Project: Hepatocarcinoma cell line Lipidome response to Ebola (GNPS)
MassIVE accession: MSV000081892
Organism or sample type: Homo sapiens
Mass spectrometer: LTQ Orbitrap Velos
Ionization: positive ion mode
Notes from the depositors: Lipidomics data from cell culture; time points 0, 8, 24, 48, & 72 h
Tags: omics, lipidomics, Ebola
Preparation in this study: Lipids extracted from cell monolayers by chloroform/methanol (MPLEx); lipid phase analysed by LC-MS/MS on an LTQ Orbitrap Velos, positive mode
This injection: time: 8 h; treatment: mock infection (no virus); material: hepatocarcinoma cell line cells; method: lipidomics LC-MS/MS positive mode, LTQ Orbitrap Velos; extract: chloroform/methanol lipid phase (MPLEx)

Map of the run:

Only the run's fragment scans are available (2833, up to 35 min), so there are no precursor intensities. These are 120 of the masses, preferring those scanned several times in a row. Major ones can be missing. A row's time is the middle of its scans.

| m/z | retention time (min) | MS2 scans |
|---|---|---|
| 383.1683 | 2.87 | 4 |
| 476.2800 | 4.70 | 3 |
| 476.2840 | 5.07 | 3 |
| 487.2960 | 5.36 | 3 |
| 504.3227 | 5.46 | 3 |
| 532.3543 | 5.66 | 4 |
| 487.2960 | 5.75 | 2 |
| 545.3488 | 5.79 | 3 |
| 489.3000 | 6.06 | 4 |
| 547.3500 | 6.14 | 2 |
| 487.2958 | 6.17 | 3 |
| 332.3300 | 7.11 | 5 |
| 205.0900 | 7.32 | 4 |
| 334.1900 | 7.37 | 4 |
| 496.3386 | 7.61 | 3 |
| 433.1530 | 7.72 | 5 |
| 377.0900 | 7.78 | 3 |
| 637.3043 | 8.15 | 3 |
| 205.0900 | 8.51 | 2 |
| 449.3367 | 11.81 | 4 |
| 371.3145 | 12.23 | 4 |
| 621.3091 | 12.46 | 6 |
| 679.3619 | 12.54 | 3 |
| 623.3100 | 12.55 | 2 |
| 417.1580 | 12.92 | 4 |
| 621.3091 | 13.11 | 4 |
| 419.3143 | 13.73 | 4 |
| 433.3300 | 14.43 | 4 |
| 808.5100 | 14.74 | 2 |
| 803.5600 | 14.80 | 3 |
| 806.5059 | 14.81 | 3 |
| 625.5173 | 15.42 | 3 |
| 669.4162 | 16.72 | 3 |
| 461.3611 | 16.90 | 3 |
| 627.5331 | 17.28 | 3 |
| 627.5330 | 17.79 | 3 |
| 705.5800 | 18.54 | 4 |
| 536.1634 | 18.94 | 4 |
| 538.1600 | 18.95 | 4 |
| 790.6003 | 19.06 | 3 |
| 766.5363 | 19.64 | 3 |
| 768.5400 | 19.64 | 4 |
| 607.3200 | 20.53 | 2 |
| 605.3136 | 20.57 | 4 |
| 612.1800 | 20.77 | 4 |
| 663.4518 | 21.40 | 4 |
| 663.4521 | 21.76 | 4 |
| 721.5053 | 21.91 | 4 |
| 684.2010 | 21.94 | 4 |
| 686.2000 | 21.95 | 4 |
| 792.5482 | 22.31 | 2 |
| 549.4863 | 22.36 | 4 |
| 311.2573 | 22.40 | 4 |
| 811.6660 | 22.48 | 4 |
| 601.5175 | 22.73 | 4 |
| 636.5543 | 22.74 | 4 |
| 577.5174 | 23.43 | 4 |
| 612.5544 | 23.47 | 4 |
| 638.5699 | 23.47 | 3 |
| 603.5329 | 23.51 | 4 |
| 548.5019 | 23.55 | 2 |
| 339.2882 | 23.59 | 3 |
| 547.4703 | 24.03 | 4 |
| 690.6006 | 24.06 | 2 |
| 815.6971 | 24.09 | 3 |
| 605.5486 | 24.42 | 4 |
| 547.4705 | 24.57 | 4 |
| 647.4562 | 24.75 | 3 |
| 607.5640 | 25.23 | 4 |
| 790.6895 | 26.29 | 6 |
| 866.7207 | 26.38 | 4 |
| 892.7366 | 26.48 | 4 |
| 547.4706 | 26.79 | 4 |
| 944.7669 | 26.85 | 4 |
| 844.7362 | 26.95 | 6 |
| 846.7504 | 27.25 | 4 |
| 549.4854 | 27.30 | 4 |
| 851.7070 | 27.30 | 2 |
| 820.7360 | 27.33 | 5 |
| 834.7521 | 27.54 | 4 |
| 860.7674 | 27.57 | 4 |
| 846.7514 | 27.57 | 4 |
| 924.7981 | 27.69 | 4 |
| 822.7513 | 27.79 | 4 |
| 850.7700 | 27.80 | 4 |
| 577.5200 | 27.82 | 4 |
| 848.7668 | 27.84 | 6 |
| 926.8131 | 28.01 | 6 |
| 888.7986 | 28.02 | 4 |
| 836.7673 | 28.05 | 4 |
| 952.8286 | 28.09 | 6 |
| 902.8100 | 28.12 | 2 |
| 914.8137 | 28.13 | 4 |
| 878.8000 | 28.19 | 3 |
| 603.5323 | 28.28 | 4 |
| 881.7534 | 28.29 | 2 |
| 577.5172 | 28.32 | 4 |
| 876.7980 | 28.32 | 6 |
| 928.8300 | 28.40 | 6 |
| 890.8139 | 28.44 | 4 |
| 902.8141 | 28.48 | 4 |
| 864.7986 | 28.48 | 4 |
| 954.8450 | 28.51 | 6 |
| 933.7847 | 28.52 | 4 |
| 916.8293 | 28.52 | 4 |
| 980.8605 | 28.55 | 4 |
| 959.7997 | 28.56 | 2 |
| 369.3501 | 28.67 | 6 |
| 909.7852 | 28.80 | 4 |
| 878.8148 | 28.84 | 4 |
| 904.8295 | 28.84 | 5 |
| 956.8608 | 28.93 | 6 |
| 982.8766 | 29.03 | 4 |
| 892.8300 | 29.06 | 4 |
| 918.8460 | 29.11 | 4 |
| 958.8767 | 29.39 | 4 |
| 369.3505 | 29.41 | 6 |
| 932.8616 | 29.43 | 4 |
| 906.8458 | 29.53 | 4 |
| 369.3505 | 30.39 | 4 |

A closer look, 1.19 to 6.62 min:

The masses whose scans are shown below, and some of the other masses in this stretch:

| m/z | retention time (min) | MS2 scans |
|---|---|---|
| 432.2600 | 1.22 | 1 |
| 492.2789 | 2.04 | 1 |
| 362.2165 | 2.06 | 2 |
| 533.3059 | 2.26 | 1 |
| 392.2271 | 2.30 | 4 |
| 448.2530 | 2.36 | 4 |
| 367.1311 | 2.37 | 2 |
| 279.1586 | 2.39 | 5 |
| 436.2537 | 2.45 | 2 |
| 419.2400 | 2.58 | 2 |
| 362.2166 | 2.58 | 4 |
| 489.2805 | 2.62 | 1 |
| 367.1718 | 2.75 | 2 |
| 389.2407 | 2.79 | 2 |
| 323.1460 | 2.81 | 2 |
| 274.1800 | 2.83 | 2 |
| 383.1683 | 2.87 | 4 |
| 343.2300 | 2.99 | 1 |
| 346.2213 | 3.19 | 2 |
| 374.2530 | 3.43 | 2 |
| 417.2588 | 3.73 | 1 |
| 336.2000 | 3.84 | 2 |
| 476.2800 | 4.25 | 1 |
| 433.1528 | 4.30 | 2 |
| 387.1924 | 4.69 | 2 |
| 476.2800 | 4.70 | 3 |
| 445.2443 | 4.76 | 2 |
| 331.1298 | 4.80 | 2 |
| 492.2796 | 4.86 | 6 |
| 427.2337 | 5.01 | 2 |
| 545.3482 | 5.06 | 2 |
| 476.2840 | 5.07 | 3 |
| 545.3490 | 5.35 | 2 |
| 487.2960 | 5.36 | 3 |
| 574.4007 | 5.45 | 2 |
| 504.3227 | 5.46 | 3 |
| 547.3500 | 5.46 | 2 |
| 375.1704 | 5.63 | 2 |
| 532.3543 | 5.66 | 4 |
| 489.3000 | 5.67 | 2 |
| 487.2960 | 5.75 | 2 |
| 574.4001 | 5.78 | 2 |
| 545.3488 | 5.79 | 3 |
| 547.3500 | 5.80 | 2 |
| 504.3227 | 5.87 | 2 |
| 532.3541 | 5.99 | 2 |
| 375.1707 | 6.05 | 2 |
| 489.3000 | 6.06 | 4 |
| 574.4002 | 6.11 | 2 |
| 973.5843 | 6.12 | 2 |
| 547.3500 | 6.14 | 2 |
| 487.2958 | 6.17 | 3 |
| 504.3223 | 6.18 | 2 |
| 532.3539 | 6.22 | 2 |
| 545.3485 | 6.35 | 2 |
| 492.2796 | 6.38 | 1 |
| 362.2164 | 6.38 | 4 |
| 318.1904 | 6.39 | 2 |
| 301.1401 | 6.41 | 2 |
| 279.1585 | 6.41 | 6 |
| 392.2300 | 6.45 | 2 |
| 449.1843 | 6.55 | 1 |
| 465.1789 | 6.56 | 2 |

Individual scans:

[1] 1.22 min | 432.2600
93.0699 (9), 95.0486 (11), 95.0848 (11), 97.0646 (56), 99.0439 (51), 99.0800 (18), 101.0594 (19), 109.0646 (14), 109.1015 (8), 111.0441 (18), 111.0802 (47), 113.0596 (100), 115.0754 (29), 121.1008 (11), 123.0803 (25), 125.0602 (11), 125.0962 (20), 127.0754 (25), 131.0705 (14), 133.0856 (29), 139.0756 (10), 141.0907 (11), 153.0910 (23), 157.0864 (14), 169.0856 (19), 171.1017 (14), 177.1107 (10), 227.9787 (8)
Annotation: Fragments with one fitting formula: 171.1017 C9H15O3+, 157.0864 C8H13O3+, 153.0910 C9H13O2+, 141.0907 C8H13O2+, 139.0756 C8H11O2+, 133.0856 C6H13O3+, 131.0705 C6H11O3+, 127.0754 C7H11O2+, 125.0962 C8H13O+, 125.0602 C7H9O2+, 123.0803 C8H11O+, 121.1008 C9H13+, 115.0754 C6H11O2+, 113.0596 C6H9O2+, 111.0802 C7H11O+, 111.0441 C6H7O2+, 109.1015 C8H13+, 109.0646 C7H9O+, 101.0594 C5H9O2+, 99.0439 C5H7O2+, 97.0646 C6H9O+, 93.0699 C7H9+. Commonly read as 133.0856 (polyethylene glycol unit), though other structures fit.

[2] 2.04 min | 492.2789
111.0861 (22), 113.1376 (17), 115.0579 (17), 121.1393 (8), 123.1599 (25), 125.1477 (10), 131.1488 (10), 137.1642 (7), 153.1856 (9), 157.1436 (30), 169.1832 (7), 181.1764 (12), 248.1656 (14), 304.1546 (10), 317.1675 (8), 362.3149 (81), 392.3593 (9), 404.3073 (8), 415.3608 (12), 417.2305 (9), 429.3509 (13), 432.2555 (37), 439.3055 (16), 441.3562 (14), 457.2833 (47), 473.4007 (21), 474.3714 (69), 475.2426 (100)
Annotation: The ion is C23H42NO10+. This scan alone may not settle the call. Some main peaks are unassigned, so the spectrum may be mixed.

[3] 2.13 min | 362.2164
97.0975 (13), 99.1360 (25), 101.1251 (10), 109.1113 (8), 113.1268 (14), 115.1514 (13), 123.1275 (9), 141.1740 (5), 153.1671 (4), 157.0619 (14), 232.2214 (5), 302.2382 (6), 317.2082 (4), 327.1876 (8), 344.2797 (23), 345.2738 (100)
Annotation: The ion is C17H32NO7+. This scan alone may not settle the call. Some main peaks are unassigned, so the spectrum may be mixed.

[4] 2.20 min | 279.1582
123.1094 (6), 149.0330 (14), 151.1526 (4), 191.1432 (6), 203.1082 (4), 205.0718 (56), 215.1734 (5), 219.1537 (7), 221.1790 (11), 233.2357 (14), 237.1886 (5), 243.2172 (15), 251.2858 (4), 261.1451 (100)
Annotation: Ion formula probably C16H23O4+. Some main peaks are unassigned, so the spectrum may be mixed.

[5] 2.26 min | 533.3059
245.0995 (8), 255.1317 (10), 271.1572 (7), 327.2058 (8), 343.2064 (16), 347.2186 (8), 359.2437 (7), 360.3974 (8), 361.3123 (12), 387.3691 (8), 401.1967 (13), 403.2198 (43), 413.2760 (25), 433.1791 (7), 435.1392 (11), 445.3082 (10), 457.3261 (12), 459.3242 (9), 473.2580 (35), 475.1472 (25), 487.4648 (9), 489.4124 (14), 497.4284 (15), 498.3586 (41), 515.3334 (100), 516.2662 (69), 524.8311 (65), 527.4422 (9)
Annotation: Ion formula probably C28H46NaO8+. This scan alone may not settle the call. Some main peaks are unassigned, so the spectrum may be mixed.

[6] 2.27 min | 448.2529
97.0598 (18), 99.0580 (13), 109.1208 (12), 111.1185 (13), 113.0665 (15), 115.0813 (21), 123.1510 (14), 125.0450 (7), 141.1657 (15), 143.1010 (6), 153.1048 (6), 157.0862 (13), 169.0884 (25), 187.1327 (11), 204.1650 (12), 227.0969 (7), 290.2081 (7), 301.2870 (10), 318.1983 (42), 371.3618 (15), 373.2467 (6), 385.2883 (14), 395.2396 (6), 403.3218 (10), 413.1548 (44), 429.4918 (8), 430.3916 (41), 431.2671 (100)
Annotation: Fragments with one fitting formula: 157.0862 C8H13O3+.

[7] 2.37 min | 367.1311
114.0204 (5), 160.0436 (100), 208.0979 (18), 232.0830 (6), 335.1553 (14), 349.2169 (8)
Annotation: The ion is C17H23N2O5S+. This scan alone may not settle the call.

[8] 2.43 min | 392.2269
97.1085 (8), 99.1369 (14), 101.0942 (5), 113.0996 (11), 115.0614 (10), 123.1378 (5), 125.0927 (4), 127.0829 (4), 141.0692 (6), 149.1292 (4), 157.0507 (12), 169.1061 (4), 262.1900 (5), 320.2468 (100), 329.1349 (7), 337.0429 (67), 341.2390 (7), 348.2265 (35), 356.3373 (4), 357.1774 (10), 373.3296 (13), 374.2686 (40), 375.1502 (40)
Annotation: Fragments with one fitting formula: 157.0507 C8H5N4+, 141.0692 C11H9+.

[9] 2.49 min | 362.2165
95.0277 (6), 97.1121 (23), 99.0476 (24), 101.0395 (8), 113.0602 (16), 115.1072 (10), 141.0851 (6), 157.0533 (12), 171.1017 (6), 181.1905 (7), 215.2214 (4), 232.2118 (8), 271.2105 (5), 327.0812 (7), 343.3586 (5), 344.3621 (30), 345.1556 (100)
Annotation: The ion is C17H32NO7+. This scan alone may not settle the call. Some main peaks are unassigned, so the spectrum may be mixed.

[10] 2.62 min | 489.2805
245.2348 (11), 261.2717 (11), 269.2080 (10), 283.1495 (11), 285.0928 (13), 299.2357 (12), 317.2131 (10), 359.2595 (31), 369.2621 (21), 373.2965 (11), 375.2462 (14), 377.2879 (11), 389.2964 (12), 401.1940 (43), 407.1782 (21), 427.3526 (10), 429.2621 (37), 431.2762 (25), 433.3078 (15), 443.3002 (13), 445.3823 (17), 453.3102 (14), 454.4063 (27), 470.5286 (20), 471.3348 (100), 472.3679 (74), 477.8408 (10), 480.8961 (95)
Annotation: Ion formula probably C26H42NaO7+. Some main peaks are unassigned, so the spectrum may be mixed.

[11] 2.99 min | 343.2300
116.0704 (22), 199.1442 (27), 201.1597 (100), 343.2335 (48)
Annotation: Ion formula probably C16H31N4O4+.
Peak assignments:
- 116.0704 = C5H10NO2+
- 199.1442 = C10H19N2O2+
- 201.1597 = C10H21N2O2+
- 343.2335 = C16H31N4O4+ (precursor)

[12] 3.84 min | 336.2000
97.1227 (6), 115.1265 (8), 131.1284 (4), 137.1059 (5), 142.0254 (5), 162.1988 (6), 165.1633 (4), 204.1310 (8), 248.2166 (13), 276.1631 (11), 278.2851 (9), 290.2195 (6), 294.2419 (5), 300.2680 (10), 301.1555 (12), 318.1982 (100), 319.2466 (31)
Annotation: Ion formula probably C15H30NO7+. Another ion of the same compound would help confirm this. Some main peaks are unassigned, so the spectrum may be mixed.

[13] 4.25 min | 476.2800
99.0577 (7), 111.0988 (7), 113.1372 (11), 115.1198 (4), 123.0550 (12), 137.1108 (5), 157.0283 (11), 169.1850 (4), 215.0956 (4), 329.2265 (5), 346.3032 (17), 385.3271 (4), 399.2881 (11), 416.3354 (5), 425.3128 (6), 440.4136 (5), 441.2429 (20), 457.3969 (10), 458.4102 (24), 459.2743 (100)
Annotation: Mass differences fit H2O + NH3 to 441.2429. Fragments with one fitting formula: 123.0550 C6H7N2O+.

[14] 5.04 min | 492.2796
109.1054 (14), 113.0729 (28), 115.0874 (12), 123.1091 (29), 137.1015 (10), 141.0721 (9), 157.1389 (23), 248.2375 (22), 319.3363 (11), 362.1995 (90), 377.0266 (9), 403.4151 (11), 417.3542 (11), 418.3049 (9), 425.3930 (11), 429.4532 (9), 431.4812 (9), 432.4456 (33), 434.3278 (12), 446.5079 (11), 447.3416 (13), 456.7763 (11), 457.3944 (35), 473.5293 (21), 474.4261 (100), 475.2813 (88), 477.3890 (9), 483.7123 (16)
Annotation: The ion is C23H42NO10+. This scan alone may not settle the call. Some main peaks are unassigned, so the spectrum may be mixed.

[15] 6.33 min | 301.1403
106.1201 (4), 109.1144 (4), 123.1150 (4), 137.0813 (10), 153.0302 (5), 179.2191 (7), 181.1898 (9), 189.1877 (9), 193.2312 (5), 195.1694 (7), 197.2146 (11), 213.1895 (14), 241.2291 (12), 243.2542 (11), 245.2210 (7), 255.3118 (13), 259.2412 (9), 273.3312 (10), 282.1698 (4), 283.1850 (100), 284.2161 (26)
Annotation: Ion formula probably C16H22NaO4+. Some main peaks are unassigned, so the spectrum may be mixed.

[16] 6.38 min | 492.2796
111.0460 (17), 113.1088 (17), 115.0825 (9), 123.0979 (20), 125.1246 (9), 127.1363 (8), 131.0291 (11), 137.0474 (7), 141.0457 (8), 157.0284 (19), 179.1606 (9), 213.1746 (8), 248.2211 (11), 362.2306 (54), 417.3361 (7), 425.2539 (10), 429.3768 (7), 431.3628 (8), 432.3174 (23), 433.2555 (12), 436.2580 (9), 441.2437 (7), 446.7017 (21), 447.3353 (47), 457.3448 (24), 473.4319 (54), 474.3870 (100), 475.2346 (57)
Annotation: Ion formula probably C23H42NO10+. This scan alone may not settle the call. Some main peaks are unassigned, so the spectrum may be mixed.

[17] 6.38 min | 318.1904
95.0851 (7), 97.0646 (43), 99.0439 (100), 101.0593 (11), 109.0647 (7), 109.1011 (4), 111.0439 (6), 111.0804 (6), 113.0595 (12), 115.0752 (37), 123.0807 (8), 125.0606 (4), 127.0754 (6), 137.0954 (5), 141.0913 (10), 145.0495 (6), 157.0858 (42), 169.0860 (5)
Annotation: Likely formula C15H24O6 ([M+NH4]+, ion C15H28NO6+).
Peak assignments:
- 95.0851 = C7H11+
- 97.0646 = C6H9O+
- 99.0439 = C5H7O2+
- 101.0593 = C5H9O2+
- 109.0647 = C7H9O+
- 109.1011 = C8H13+
- 111.0439 = C6H7O2+
- 111.0804 = C7H11O+
- 113.0595 = C6H9O2+
- 115.0752 = C6H11O2+
- 123.0807 = C8H11O+
- 127.0754 = C7H11O2+
- 137.0954 = C9H13O+
- 141.0913 = C8H13O2+
- 145.0495 = C6H9O4+
- 157.0858 = C8H13O3+
- 169.0860 = C9H13O3+
Chance of each structure for C15H24O6 [M+NH4]+:
- CC=COC1C(C2COC(C)(C)O2)OC2OC(C)(C)OC21, p=0.11
- something else, p=0.89

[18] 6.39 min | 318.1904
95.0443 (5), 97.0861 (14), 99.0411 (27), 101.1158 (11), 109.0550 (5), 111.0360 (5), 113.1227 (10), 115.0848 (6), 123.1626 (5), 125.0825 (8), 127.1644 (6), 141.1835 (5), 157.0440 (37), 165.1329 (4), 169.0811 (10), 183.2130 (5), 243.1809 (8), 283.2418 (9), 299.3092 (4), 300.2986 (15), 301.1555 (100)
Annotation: The ion is C15H28NO6+. This scan alone may not settle the call. Some main peaks are unassigned, so the spectrum may be mixed.

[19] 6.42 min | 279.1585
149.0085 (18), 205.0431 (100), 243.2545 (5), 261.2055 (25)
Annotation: Ion formula probably C16H23O4+. This scan alone may not settle the call. Some main peaks are unassigned, so the spectrum may be mixed.

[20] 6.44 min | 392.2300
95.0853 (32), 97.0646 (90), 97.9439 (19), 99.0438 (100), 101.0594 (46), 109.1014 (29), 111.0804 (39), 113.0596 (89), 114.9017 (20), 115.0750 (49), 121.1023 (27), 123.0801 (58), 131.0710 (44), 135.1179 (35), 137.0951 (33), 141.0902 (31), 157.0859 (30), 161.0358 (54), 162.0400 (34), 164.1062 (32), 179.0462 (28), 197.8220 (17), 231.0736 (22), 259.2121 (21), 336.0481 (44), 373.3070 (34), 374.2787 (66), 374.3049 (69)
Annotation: Fragments with one fitting formula: 157.0859 C8H13O3+, 123.0801 C8H11O+, 115.0750 C6H11O2+, 113.0596 C6H9O2+, 111.0804 C7H11O+, 109.1014 C8H13+, 101.0594 C5H9O2+, 99.0438 C5H7O2+, 97.0646 C6H9O+, 95.0853 C7H11+.

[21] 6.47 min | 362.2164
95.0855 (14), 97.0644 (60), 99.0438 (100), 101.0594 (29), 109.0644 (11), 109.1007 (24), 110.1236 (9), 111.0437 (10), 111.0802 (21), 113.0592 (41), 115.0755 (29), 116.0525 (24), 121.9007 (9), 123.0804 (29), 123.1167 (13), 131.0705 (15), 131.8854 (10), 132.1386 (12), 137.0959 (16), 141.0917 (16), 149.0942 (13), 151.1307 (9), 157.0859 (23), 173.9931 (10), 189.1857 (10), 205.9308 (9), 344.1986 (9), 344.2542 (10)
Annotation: Likely formula C17H28O7 ([M+NH4]+, ion C17H32NO7+).
Peak assignments:
- 95.0855 = C7H11+
- 97.0644 = C6H9O+
- 99.0438 = C5H7O2+
- 101.0594 = C5H9O2+
- 109.0644 = C7H9O+
- 109.1007 = C8H13+
- 111.0437 = C6H7O2+
- 111.0802 = C7H11O+
- 113.0592 = C6H9O2+
- 115.0755 = C6H11O2+
- 123.0804 = C8H11O+
- 123.1167 = C9H15+
- 131.0705 = C6H11O3+
- 137.0959 = C9H13O+
- 141.0917 = C8H13O2+
- 157.0859 = C8H13O3+

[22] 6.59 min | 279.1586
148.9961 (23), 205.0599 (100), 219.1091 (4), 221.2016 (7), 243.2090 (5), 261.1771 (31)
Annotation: The ion is C16H23O4+. This scan alone may not settle the call. Some main peaks are unassigned, so the spectrum may be mixed.

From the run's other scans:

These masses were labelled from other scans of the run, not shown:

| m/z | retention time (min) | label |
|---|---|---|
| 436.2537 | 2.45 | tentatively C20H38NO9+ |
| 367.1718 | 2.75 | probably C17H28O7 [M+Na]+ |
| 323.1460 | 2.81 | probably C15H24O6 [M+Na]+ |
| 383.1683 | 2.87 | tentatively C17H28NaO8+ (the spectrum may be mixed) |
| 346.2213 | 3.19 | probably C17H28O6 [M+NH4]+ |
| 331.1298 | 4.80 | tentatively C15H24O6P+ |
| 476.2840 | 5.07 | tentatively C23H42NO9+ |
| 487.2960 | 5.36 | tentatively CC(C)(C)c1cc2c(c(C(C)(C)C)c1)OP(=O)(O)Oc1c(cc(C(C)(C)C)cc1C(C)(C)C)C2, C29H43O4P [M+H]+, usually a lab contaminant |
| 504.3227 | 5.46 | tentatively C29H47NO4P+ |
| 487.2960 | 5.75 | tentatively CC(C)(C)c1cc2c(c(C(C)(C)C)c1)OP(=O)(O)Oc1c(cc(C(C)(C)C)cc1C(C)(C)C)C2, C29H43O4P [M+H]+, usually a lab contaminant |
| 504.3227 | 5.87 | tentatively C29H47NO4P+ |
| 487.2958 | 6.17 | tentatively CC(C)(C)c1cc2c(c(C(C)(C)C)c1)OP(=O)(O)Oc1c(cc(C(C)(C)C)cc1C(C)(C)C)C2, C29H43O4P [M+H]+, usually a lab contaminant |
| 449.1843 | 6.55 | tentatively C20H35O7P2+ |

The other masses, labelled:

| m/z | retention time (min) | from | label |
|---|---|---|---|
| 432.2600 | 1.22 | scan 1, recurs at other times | unlabelled (perhaps background, or a peak's tail) |
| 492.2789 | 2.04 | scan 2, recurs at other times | probably C23H42NO10+ (the spectrum may be mixed) (perhaps background, or a peak's tail) |
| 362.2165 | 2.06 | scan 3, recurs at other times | probably C17H32NO7+ (the spectrum may be mixed) (perhaps background, or a peak's tail) |
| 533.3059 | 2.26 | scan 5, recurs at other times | tentatively C28H46NaO8+ (the spectrum may be mixed) (perhaps background, or a peak's tail) |
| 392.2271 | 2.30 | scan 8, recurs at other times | unlabelled (perhaps background, or a peak's tail) |
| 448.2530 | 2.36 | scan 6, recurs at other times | unlabelled (perhaps background, or a peak's tail) |
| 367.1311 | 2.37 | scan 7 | probably C17H23N2O5S+ |
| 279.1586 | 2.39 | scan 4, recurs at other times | tentatively C16H23O4+ (the spectrum may be mixed) (perhaps background, or a peak's tail) |
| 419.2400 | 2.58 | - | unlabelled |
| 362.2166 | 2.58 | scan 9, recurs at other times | probably C17H32NO7+ (the spectrum may be mixed) (perhaps background, or a peak's tail) |
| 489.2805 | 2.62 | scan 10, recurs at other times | tentatively C26H42NaO7+ (the spectrum may be mixed) (perhaps background, or a peak's tail) |
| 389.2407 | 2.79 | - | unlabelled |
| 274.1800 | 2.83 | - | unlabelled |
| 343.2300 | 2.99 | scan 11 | tentatively C16H31N4O4+ |
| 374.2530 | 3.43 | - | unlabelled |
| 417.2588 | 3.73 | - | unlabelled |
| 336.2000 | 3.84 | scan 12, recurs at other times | tentatively C15H30NO7+ (the spectrum may be mixed) (perhaps background, or a peak's tail) |
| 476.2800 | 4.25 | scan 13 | unlabelled |
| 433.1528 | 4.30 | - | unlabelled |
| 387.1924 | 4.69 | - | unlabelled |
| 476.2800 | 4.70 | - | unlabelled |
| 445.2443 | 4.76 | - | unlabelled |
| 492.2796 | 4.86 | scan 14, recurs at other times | probably C23H42NO10+ (the spectrum may be mixed) (perhaps background, or a peak's tail) |
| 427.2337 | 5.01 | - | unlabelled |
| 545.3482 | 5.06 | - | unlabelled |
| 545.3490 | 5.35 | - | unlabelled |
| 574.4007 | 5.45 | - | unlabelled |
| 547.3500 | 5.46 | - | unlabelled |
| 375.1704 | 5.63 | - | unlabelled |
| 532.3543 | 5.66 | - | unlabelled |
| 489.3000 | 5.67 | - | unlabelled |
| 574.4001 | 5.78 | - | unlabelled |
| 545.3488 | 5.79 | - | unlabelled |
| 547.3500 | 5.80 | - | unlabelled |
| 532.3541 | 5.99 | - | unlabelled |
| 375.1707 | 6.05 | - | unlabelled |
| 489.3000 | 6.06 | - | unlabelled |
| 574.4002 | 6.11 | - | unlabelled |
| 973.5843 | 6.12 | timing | probably [2M+H]+ of the molecule that gives 487.2958 (C29H43O4P), usually a lab contaminant |
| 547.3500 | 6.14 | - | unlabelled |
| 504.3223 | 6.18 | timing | probably [M+NH4]+ of the molecule that gives 487.2958 (C29H43O4P), usually a lab contaminant |
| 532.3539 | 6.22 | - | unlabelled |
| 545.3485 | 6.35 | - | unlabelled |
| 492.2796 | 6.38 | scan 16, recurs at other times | tentatively C23H42NO10+ (the spectrum may be mixed) (perhaps background, or a peak's tail) |
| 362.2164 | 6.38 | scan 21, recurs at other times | probably C17H28O7 [M+NH4]+ (perhaps background, or a peak's tail) |
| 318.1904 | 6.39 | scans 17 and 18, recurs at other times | probably C15H24O6 [M+NH4]+ (perhaps background, or a peak's tail) |
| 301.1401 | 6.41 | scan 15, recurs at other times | tentatively C16H22NaO4+ (the spectrum may be mixed) (perhaps background, or a peak's tail) |
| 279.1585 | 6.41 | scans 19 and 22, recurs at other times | tentatively C16H23O4+ (the spectrum may be mixed) (perhaps background, or a peak's tail) |
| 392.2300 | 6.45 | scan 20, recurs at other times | unlabelled (perhaps background, or a peak's tail) |
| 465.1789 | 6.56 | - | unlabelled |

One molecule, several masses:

- At 6.17 min, 3 masses probably come from one molecule, tentatively CC(C)(C)c1cc2c(c(C(C)(C)C)c1)OP(=O)(O)Oc1c(cc(C(C)(C)C)cc1C(C)(C)C)C2 (C29H43O4P), usually a lab contaminant: 487.2958 [M+H]+, 504.3223 [M+NH4]+ and 973.5843 [2M+H]+.